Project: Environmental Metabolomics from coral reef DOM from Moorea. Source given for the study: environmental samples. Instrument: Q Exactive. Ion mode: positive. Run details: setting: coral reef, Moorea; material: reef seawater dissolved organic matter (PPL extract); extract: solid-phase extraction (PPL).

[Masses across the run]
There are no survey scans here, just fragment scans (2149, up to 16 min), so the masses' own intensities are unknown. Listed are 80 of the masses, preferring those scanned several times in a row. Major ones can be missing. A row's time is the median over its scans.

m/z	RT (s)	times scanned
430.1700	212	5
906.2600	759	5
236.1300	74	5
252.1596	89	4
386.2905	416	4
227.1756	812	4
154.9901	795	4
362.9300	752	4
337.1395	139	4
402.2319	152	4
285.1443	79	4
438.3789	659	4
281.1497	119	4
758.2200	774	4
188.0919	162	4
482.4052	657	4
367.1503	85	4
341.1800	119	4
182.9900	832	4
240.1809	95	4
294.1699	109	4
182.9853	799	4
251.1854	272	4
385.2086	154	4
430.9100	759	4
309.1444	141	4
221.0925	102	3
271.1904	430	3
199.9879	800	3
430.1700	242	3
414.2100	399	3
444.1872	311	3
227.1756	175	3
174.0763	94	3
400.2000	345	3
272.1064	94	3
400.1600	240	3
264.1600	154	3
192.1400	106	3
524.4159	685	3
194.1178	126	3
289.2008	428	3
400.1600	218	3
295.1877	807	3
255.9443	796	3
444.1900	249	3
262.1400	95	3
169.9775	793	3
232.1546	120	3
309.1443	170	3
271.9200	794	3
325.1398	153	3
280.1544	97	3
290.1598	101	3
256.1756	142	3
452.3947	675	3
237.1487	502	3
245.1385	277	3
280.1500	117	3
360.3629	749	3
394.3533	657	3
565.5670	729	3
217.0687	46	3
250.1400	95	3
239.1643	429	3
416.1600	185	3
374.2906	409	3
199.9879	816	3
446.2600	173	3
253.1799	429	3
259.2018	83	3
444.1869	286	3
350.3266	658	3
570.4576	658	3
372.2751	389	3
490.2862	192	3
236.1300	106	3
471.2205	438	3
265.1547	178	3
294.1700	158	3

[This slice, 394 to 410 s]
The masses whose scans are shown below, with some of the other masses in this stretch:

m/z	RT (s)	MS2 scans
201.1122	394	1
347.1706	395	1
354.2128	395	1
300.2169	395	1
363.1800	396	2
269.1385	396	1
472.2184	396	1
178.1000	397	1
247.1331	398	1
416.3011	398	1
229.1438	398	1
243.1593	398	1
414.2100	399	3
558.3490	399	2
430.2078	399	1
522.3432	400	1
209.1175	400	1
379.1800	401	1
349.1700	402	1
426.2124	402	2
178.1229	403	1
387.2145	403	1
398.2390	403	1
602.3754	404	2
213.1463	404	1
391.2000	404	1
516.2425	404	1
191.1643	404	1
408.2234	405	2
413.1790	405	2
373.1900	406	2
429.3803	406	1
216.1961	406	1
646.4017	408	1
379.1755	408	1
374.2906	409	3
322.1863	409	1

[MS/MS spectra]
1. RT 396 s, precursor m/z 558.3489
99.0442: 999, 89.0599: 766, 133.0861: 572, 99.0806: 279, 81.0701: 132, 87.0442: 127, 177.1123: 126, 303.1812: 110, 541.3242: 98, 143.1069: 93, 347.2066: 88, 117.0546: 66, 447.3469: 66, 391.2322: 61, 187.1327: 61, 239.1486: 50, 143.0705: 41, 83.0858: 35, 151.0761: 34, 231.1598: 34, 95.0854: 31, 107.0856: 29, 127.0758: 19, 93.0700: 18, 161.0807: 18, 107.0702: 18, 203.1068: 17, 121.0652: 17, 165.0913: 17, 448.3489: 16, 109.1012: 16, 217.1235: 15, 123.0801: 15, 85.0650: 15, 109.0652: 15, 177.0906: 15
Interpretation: C25H52NO12+; most likely C25H48O12 as [M+NH4]+. No structure assigned.
Peak assignments: 81.0701 C6H9+; 87.0442 C4H7O2+; 89.0599 C4H9O2+; 99.0442 C5H7O2+; 99.0806 C6H11O+; 117.0546 C5H9O3+; 133.0861 C6H13O3+; 143.0705 C7H11O3+; 143.1069 C8H15O2+; 177.1123 C8H17O4+; 187.1327 C10H19O3+; 239.1486 C10H23O6+; 303.1812 C15H27O6+

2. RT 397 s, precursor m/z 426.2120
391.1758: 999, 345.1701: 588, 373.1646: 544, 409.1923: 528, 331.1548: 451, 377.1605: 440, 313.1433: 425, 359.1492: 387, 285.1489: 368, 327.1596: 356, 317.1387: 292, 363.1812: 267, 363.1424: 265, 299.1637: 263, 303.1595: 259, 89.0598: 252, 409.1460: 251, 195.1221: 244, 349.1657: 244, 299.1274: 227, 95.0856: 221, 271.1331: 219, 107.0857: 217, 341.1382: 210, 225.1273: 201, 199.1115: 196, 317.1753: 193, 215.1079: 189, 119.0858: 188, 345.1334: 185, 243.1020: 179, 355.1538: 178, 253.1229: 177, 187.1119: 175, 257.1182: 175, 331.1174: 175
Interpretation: C21H32NO8+; most likely C21H28O8 as [M+NH4]+. No structure assigned.
Peak assignments: 89.0598 C4H9O2+; 95.0856 C7H11+; 107.0857 C8H11+; 119.0858 C9H11+; 187.1119 C13H15O+; 195.1221 C8H19O5+; 199.1115 C14H15O+; 225.1273 C16H17O+; 285.1489 C18H21O3+; 299.1274 C18H19O4+; 299.1637 C19H23O3+; 303.1595 C18H23O4+; 313.1433 C19H21O4+; 317.1387 C18H21O5+; 317.1753 C19H25O4+; 327.1596 C20H23O4+; 331.1174 C18H19O6+; 331.1548 C19H23O5+; 341.1382 C20H21O5+; 345.1334 C19H21O6+; 345.1701 C20H25O5+; 349.1657 C19H25O6+ (loss of C2H7NO2); 355.1538 C21H23O5+; 359.1492 C20H23O6+; 363.1812 C20H27O6+ (loss of CH5NO2); 373.1646 C21H25O6+ (loss of 2 H2O + NH3); 377.1605 C20H25O7+; 391.1758 C21H27O7+ (loss of H2O + NH3)

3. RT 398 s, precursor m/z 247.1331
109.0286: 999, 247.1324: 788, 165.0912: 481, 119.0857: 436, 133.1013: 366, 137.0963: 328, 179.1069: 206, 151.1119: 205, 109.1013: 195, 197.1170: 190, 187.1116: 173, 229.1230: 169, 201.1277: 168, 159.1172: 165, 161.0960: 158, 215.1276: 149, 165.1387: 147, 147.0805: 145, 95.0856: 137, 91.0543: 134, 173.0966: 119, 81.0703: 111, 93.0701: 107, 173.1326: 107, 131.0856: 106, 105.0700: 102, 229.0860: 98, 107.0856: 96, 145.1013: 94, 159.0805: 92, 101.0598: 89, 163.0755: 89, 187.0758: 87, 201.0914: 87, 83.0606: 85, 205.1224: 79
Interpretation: The ion is C15H19O3+.
Peak assignments: 81.0703 C6H9+; 91.0543 C7H7+; 93.0701 C7H9+; 95.0856 C7H11+; 101.0598 C5H9O2+; 105.0700 C8H9+; 107.0856 C8H11+; 109.0286 C6H5O2+; 109.1013 C8H13+; 119.0857 C9H11+; 131.0856 C10H11+; 133.1013 C10H13+; 137.0963 C9H13O+; 145.1013 C11H13+; 147.0805 C10H11O+; 151.1119 C10H15O+ (loss of C5H4O2); 159.0805 C11H11O+ (loss of C4H8O2); 159.1172 C12H15+ (loss of C3H4O3); 161.0960 C11H13O+ (loss of C4H6O2); 163.0755 C10H11O2+ (loss of C5H8O); 165.0912 C10H13O2+ (loss of C5H6O); 173.0966 C12H13O+ (loss of C3H6O2); 173.1326 C13H17+ (loss of C2H2O3); 179.1069 C11H15O2+ (loss of C4H4O); 187.0758 C12H11O2+ (loss of C3H8O); 187.1116 C13H15O+ (loss of C2H4O2); 197.1170 C11H17O3+ (loss of C4H2); 201.0914 C13H13O2+ (loss of C2H6O); 201.1277 C14H17O+ (loss of CH2O2); 205.1224 C13H17O2+ (loss of C2H2O); 229.1230 C15H17O2+ (loss of H2O); 247.1324 C15H19O3+ precursor

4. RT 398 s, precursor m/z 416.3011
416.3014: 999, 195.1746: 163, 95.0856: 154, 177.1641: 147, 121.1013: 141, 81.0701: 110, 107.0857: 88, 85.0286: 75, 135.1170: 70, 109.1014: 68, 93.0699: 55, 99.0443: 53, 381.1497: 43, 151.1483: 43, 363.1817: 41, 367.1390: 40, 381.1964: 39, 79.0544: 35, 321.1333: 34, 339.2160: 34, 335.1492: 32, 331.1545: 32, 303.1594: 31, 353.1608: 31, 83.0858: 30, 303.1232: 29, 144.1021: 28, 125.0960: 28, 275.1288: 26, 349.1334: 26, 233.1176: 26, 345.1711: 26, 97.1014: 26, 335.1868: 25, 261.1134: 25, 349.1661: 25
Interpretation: acylcarnitine; CAR 15:1;O2; C22H41NO6; [M+H]+.
Peak assignments: 79.0544 C6H7+; 81.0701 C6H9+; 83.0858 C6H11+; 85.0286 C4H5O2+; 93.0699 C7H9+; 95.0856 C7H11+; 97.1014 C7H13+; 99.0443 C5H7O2+; 107.0857 C8H11+; 109.1014 C8H13+; 121.1013 C9H13+; 125.0960 C8H13O+; 135.1170 C10H15+; 144.1021 C7H14NO2+; 151.1483 C11H19+; 177.1641 C13H21+; 195.1746 C13H23O+; 339.2160 C19H31O5+; 416.3014 C22H42NO6+ precursor

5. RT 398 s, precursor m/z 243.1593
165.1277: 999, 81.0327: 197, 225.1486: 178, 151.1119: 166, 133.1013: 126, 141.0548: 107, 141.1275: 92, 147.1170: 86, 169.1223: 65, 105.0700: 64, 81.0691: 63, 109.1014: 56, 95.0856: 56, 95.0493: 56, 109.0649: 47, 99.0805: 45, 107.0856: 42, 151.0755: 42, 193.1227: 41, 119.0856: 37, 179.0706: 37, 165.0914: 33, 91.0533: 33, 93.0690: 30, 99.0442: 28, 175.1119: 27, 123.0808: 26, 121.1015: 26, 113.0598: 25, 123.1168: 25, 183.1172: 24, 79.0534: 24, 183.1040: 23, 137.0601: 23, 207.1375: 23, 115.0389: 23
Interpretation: C13H23O4+; most likely C13H22O4 as [M+H]+. No structure assigned.
Peak assignments: 81.0327 C5H5O+; 81.0691 C6H9+; 95.0493 C6H7O+; 95.0856 C7H11+; 99.0805 C6H11O+; 105.0700 C8H9+; 107.0856 C8H11+; 109.0649 C7H9O+; 109.1014 C8H13+; 133.1013 C10H13+; 141.0548 C7H9O3+; 141.1275 C9H17O+; 147.1170 C11H15+; 151.1119 C10H15O+ (loss of C3H8O3); 165.1277 C11H17O+ (loss of C2H6O3); 169.1223 C10H17O2+ (loss of C3H6O2); 193.1227 C12H17O2+; 225.1486 C13H21O3+ (loss of H2O)

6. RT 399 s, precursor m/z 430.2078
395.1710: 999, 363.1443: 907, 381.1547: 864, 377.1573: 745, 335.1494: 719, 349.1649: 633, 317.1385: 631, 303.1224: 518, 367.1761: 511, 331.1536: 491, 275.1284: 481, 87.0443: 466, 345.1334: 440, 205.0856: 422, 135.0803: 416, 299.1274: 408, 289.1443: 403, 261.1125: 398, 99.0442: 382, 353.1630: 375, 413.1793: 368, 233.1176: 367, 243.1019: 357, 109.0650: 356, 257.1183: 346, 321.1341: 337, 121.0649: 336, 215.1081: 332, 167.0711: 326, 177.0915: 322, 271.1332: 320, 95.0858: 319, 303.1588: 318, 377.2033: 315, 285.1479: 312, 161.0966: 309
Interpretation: C20H32NO9+; most likely C20H28O9 as [M+NH4]+. No structure assigned.
Peak assignments: 87.0443 C4H7O2+; 95.0858 C7H11+; 99.0442 C5H7O2+; 109.0650 C7H9O+; 121.0649 C8H9O+; 135.0803 C9H11O+; 161.0966 C11H13O+; 167.0711 C9H11O3+; 177.0915 C11H13O2+; 205.0856 C12H13O3+; 233.1176 C14H17O3+; 271.1332 C17H19O3+; 285.1479 C18H21O3+; 289.1443 C17H21O4+; 299.1274 C18H19O4+; 303.1224 C17H19O5+; 303.1588 C18H23O4+; 317.1385 C18H21O5+; 321.1341 C17H21O6+; 331.1536 C19H23O5+; 335.1494 C18H23O6+; 345.1334 C19H21O6+; 349.1649 C19H25O6+; 363.1443 C19H23O7+; 367.1761 C19H27O7+ (loss of CH5NO2); 381.1547 C19H25O8+; 395.1710 C20H27O8+ (loss of H2O + NH3)

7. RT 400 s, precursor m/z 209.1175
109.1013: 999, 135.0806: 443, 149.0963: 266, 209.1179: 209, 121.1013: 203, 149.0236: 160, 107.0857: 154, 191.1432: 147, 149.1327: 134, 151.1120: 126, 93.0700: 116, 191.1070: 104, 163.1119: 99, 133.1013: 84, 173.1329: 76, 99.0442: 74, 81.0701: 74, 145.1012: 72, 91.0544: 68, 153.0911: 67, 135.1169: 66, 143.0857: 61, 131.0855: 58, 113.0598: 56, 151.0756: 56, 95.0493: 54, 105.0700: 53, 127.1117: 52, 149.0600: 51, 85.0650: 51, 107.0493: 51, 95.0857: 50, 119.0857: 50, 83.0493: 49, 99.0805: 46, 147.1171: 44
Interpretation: The ion is C12H17O3+.
Peak assignments: 81.0701 C6H9+; 83.0493 C5H7O+; 85.0650 C5H9O+; 91.0544 C7H7+; 93.0700 C7H9+; 95.0493 C6H7O+; 95.0857 C7H11+; 99.0442 C5H7O2+; 99.0805 C6H11O+; 105.0700 C8H9+; 107.0493 C7H7O+; 107.0857 C8H11+; 109.1013 C8H13+; 113.0598 C6H9O2+ (loss of C6H8O); 119.0857 C9H11+ (loss of C3H6O3); 121.1013 C9H13+ (loss of C3H4O3); 127.1117 C8H15O+ (loss of C4H2O2); 131.0855 C10H11+ (loss of C2H6O3); 133.1013 C10H13+ (loss of C2H4O3); 135.0806 C9H11O+ (loss of C3H6O2); 135.1169 C10H15+ (loss of C2H2O3); 143.0857 C11H11+; 145.1012 C11H13+ (loss of CH2O2 + H2O); 147.1171 C11H15+ (loss of CH2O3); 149.0600 C9H9O2+ (loss of C3H8O); 149.0963 C10H13O+ (loss of C2H4O2); 151.0756 C9H11O2+ (loss of C3H6O); 151.1120 C10H15O+ (loss of C2H2O2); 153.0911 C9H13O2+ (loss of C3H4O); 163.1119 C11H15O+ (loss of CH2O2); 191.1070 C12H15O2+ (loss of H2O); 209.1179 C12H17O3+ precursor

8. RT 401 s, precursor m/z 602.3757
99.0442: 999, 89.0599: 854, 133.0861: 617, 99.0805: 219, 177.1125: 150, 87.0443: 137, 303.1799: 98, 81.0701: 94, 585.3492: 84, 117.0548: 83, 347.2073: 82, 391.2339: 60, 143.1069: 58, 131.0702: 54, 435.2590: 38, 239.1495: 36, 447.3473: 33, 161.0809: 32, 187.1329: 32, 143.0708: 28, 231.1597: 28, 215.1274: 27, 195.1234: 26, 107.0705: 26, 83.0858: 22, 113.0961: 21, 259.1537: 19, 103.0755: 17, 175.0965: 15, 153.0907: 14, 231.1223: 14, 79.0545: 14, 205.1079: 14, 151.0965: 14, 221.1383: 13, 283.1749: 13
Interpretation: C27H56NO13+; most likely C27H52O13 as [M+NH4]+. No structure assigned.
Peak assignments: 81.0701 C6H9+; 87.0443 C4H7O2+; 89.0599 C4H9O2+; 99.0442 C5H7O2+; 99.0805 C6H11O+; 117.0548 C5H9O3+; 131.0702 C6H11O3+; 133.0861 C6H13O3+; 143.1069 C8H15O2+; 177.1125 C8H17O4+; 303.1799 C15H27O6+; 585.3492 C27H53O13+ (loss of NH3)

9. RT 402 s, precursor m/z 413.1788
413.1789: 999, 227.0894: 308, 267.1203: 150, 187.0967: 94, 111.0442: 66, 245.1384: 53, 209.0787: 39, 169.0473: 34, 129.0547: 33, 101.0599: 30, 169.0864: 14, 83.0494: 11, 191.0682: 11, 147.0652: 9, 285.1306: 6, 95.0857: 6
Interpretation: C18H30NaO9+; most likely C18H30O9 as [M+Na]+. No structure assigned.
Peak assignments: 101.0599 C5H9O2+; 111.0442 C6H7O2+; 129.0547 C6H9O3+; 169.0473 C6H10NaO4+; 169.0864 C9H13O3+; 187.0967 C9H15O4+; 209.0787 C9H14NaO4+; 227.0894 C9H16NaO5+; 245.1384 C12H21O5+; 267.1203 C12H20NaO5+; 413.1789 C18H30NaO9+ precursor

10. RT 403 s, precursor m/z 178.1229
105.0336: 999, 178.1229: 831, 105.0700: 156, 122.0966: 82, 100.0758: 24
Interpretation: The ion is C11H16NO+.
Peak assignments: 105.0336 C7H5O+ (loss of C4H11N); 105.0700 C8H9+ (loss of C3H7NO); 122.0966 C8H12N+ (loss of C3H4O); 178.1229 C11H16NO+ precursor

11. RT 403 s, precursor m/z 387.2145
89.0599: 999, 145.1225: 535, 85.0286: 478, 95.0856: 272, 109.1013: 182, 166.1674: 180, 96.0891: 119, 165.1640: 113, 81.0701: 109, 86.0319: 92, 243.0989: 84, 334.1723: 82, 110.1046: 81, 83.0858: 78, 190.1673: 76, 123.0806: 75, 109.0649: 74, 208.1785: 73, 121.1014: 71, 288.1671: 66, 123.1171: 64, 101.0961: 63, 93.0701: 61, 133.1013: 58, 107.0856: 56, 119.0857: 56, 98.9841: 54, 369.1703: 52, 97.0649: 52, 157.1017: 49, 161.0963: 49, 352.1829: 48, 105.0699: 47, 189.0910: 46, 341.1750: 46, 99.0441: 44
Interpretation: Tentatively bis[2-(2-butoxyethoxy)ethyl] hydrogen phosphate, CCCCOCCOCCOP(=O)(O)OCCOCCOCCCC (C16H35O8P, [M+H]+). Likely class: Organic phosphoric acids and derivatives. This scan alone may not settle the call.
Peak assignments: 81.0701 C6H9+; 83.0858 C6H11+; 85.0286 C4H5O2+; 89.0599 C4H9O2+; 93.0701 C7H9+; 95.0856 C7H11+; 97.0649 C6H9O+; 98.9841 H4O4P+; 99.0441 C5H7O2+; 101.0961 C6H13O+; 105.0699 C8H9+; 107.0856 C8H11+; 109.0649 C7H9O+; 109.1013 C8H13+; 119.0857 C9H11+; 121.1014 C9H13+; 123.0806 C8H11O+; 123.1171 C9H15+; 133.1013 C10H13+; 145.1225 C8H17O2+; 157.1017 C12H13+; 161.0963 C11H13O+; 165.1640 C12H21+; 189.0910 C12H13O2+; 243.0989 C8H20O6P+
Ranked candidates for C16H35O8P [M+H]+: bis[2-(2-butoxyethoxy)ethyl] hydrogen phosphate, CCCCOCCOCCOP(=O)(O)OCCOCCOCCCC (65%); something else (35%)

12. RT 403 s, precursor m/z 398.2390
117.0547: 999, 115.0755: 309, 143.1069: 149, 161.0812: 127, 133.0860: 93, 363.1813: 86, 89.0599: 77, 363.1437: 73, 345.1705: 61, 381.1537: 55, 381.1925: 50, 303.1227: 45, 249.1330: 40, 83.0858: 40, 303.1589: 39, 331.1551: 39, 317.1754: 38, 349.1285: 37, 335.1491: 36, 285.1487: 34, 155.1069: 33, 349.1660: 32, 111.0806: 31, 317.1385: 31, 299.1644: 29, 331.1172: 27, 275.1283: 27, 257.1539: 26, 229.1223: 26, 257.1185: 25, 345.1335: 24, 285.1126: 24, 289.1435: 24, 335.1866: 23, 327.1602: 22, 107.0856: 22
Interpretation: C17H36NO9+; most likely C17H32O9 as [M+NH4]+. No structure assigned.
Peak assignments: 83.0858 C6H11+; 89.0599 C4H9O2+; 115.0755 C6H11O2+; 117.0547 C5H9O3+; 133.0860 C6H13O3+; 143.1069 C8H15O2+; 161.0812 C7H13O4+; 249.1330 C11H21O6+
Ranked candidates for C17H32O9 [M+NH4]+: C=COCCOCCOCCOCCOCCOCCOCC(=O)OC (44%); C=COCCOCCOCCOCCOCCOCCOCCC(=O)O (5%); CCCC(=O)OCCOCCOCCOCCOCCOCC(=O)OC (3%); something else (48%)

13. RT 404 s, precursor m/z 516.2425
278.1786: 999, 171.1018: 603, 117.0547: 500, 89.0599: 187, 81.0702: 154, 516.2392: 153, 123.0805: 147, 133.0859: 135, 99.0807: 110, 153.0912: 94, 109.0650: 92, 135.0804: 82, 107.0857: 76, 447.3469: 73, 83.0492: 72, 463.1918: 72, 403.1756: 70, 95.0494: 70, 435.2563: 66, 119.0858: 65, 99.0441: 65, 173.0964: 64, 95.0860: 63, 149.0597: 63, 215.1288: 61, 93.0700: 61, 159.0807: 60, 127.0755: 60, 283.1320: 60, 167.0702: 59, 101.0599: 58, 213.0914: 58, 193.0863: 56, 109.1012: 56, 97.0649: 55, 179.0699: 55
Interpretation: By mass alone: 171.1018 C9H15O3+, 153.0912 C9H13O2+, 135.0804 C9H11O+, 133.0859 C6H13O3+, 127.0755 C7H11O2+, 123.0805 C8H11O+, 119.0858 C9H11+, 117.0547 C5H9O3+, 109.1012 C8H13+, 109.0650 C7H9O+, 107.0857 C8H11+, 101.0599 C5H9O2+, 99.0807 C6H11O+, 99.0441 C5H7O2+, 97.0649 C6H9O+, 95.0860 C7H11+, 95.0494 C6H7O+, 93.0700 C7H9+, 89.0599 C4H9O2+, 83.0492 C5H7O+, 81.0702 C6H9+. Candidate ion formulas, none certain: C28H38NO6S+ 0.11. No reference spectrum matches.

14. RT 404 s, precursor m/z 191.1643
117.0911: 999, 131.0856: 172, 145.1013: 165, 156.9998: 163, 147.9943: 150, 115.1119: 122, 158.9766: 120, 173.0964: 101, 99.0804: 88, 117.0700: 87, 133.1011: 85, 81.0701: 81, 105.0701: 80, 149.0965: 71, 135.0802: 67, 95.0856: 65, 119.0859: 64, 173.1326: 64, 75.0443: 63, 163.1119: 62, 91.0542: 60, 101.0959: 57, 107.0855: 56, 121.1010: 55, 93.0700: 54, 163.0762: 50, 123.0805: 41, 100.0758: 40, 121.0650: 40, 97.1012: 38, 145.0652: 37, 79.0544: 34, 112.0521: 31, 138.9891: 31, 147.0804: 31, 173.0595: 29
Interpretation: C10H23O3+; most likely C10H22O3 as [M+H]+. No structure assigned.
Peak assignments: 75.0443 C3H7O2+; 81.0701 C6H9+; 93.0700 C7H9+; 95.0856 C7H11+; 99.0804 C6H11O+; 101.0959 C6H13O+ (loss of C4H10O2); 107.0855 C8H11+; 115.1119 C7H15O+ (loss of C3H8O2); 117.0911 C6H13O2+ (loss of C4H10O); 121.1010 C9H13+

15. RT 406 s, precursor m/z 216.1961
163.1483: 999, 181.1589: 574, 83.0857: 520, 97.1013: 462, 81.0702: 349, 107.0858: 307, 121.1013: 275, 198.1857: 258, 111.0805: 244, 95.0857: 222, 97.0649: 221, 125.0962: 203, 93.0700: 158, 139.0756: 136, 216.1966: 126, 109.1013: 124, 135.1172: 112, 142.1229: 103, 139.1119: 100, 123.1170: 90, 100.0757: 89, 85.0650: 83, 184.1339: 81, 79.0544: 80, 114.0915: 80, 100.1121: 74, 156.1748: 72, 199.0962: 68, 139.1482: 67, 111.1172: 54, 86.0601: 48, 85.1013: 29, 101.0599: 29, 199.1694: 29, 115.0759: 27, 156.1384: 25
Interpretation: The ion is C12H26NO2+.
Peak assignments: 79.0544 C6H7+; 81.0702 C6H9+; 83.0857 C6H11+; 85.0650 C5H9O+; 86.0601 C4H8NO+; 93.0700 C7H9+; 95.0857 C7H11+; 97.0649 C6H9O+; 97.1013 C7H13+; 100.0757 C5H10NO+; 100.1121 C6H14N+; 107.0858 C8H11+; 109.1013 C8H13+; 111.0805 C7H11O+; 111.1172 C8H15+; 114.0915 C6H12NO+; 121.1013 C9H13+; 123.1170 C9H15+; 135.1172 C10H15+; 139.1119 C9H15O+; 139.1482 C10H19+ (loss of C2H7NO2); 142.1229 C8H16NO+ (loss of C4H10O); 156.1748 C10H22N+ (loss of C2H4O2); 163.1483 C12H19+ (loss of 2 H2O + NH3); 181.1589 C12H21O+ (loss of H2O + NH3); 198.1857 C12H24NO+ (loss of H2O); 216.1966 C12H26NO2+ precursor

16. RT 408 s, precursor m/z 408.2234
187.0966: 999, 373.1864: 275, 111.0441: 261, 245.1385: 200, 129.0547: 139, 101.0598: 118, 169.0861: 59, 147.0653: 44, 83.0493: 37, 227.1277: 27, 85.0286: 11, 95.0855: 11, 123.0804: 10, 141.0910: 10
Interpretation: Appears at about the same time as scan 9, and the two masses fit one molecule, C18H30O9, as [M+Na]+ there and [M+NH4]+ here. That would make the ion C18H34NO9+.
Peak assignments: 101.0598 C5H9O2+; 111.0441 C6H7O2+; 129.0547 C6H9O3+; 147.0653 C6H11O4+; 169.0861 C9H13O3+; 187.0966 C9H15O4+; 245.1385 C12H21O5+; 373.1864 C18H29O8+ (loss of H2O + NH3)
Ranked candidates for C18H30O9 [M+NH4]+: CC(COC(=O)CCCCC(=O)O)OCC(C)OC(=O)CCCCC(=O)O (19%); CC(COCC(C)OC(=O)CCCCC(=O)O)OC(=O)CCCCC(=O)O (in silico) (8%); something else (73%)

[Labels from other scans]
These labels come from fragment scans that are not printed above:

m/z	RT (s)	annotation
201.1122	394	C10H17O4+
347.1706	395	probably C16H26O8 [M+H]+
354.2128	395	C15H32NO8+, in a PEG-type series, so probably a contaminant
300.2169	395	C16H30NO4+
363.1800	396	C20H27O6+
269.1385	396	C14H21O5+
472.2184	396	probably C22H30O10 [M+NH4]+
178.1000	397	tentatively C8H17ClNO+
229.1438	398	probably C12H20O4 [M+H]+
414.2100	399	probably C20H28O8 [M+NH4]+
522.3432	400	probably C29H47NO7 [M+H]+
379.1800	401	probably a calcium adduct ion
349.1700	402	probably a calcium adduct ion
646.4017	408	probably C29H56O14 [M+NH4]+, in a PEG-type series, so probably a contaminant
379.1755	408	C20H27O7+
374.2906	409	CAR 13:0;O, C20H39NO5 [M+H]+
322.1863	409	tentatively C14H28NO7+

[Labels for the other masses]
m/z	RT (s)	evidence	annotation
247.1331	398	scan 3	C15H19O3+
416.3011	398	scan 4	CAR 15:1;O2, C22H41NO6 [M+H]+
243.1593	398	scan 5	probably C13H22O4 [M+H]+
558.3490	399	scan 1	probably C25H48O12 [M+NH4]+, in a PEG-type series, so probably a contaminant
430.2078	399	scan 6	probably C20H28O9 [M+NH4]+
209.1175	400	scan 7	C12H17O3+
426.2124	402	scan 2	probably C21H28O8 [M+NH4]+
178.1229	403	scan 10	C11H16NO+
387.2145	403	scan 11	tentatively bis[2-(2-butoxyethoxy)ethyl] hydrogen phosphate, C16H35O8P [M+H]+, usually a lab contaminant
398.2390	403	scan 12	probably C17H32O9 [M+NH4]+, in a PEG-type series, so probably a contaminant
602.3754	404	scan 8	probably C27H52O13 [M+NH4]+, in a PEG-type series, so probably a contaminant
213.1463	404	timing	probably [M+Na]+ of the molecule that gives 191.1643 (C10H22O3)
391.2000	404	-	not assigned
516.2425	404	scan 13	not assigned
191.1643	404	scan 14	probably C10H22O3 [M+H]+
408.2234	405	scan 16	probably C18H30O9 [M+NH4]+
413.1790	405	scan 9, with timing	probably [M+Na]+ of the molecule that gives 408.2234 (C18H30O9)
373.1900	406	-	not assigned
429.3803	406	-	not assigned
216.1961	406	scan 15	C12H26NO2+

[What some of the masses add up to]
- At 404 s, 2 masses probably come from one molecule, C10H22O3: 191.1643 [M+H]+ and 213.1463 [M+Na]+.
- At 405 s, 2 masses probably come from one molecule, C18H30O9: 408.2234 [M+NH4]+ and 413.1790 [M+Na]+.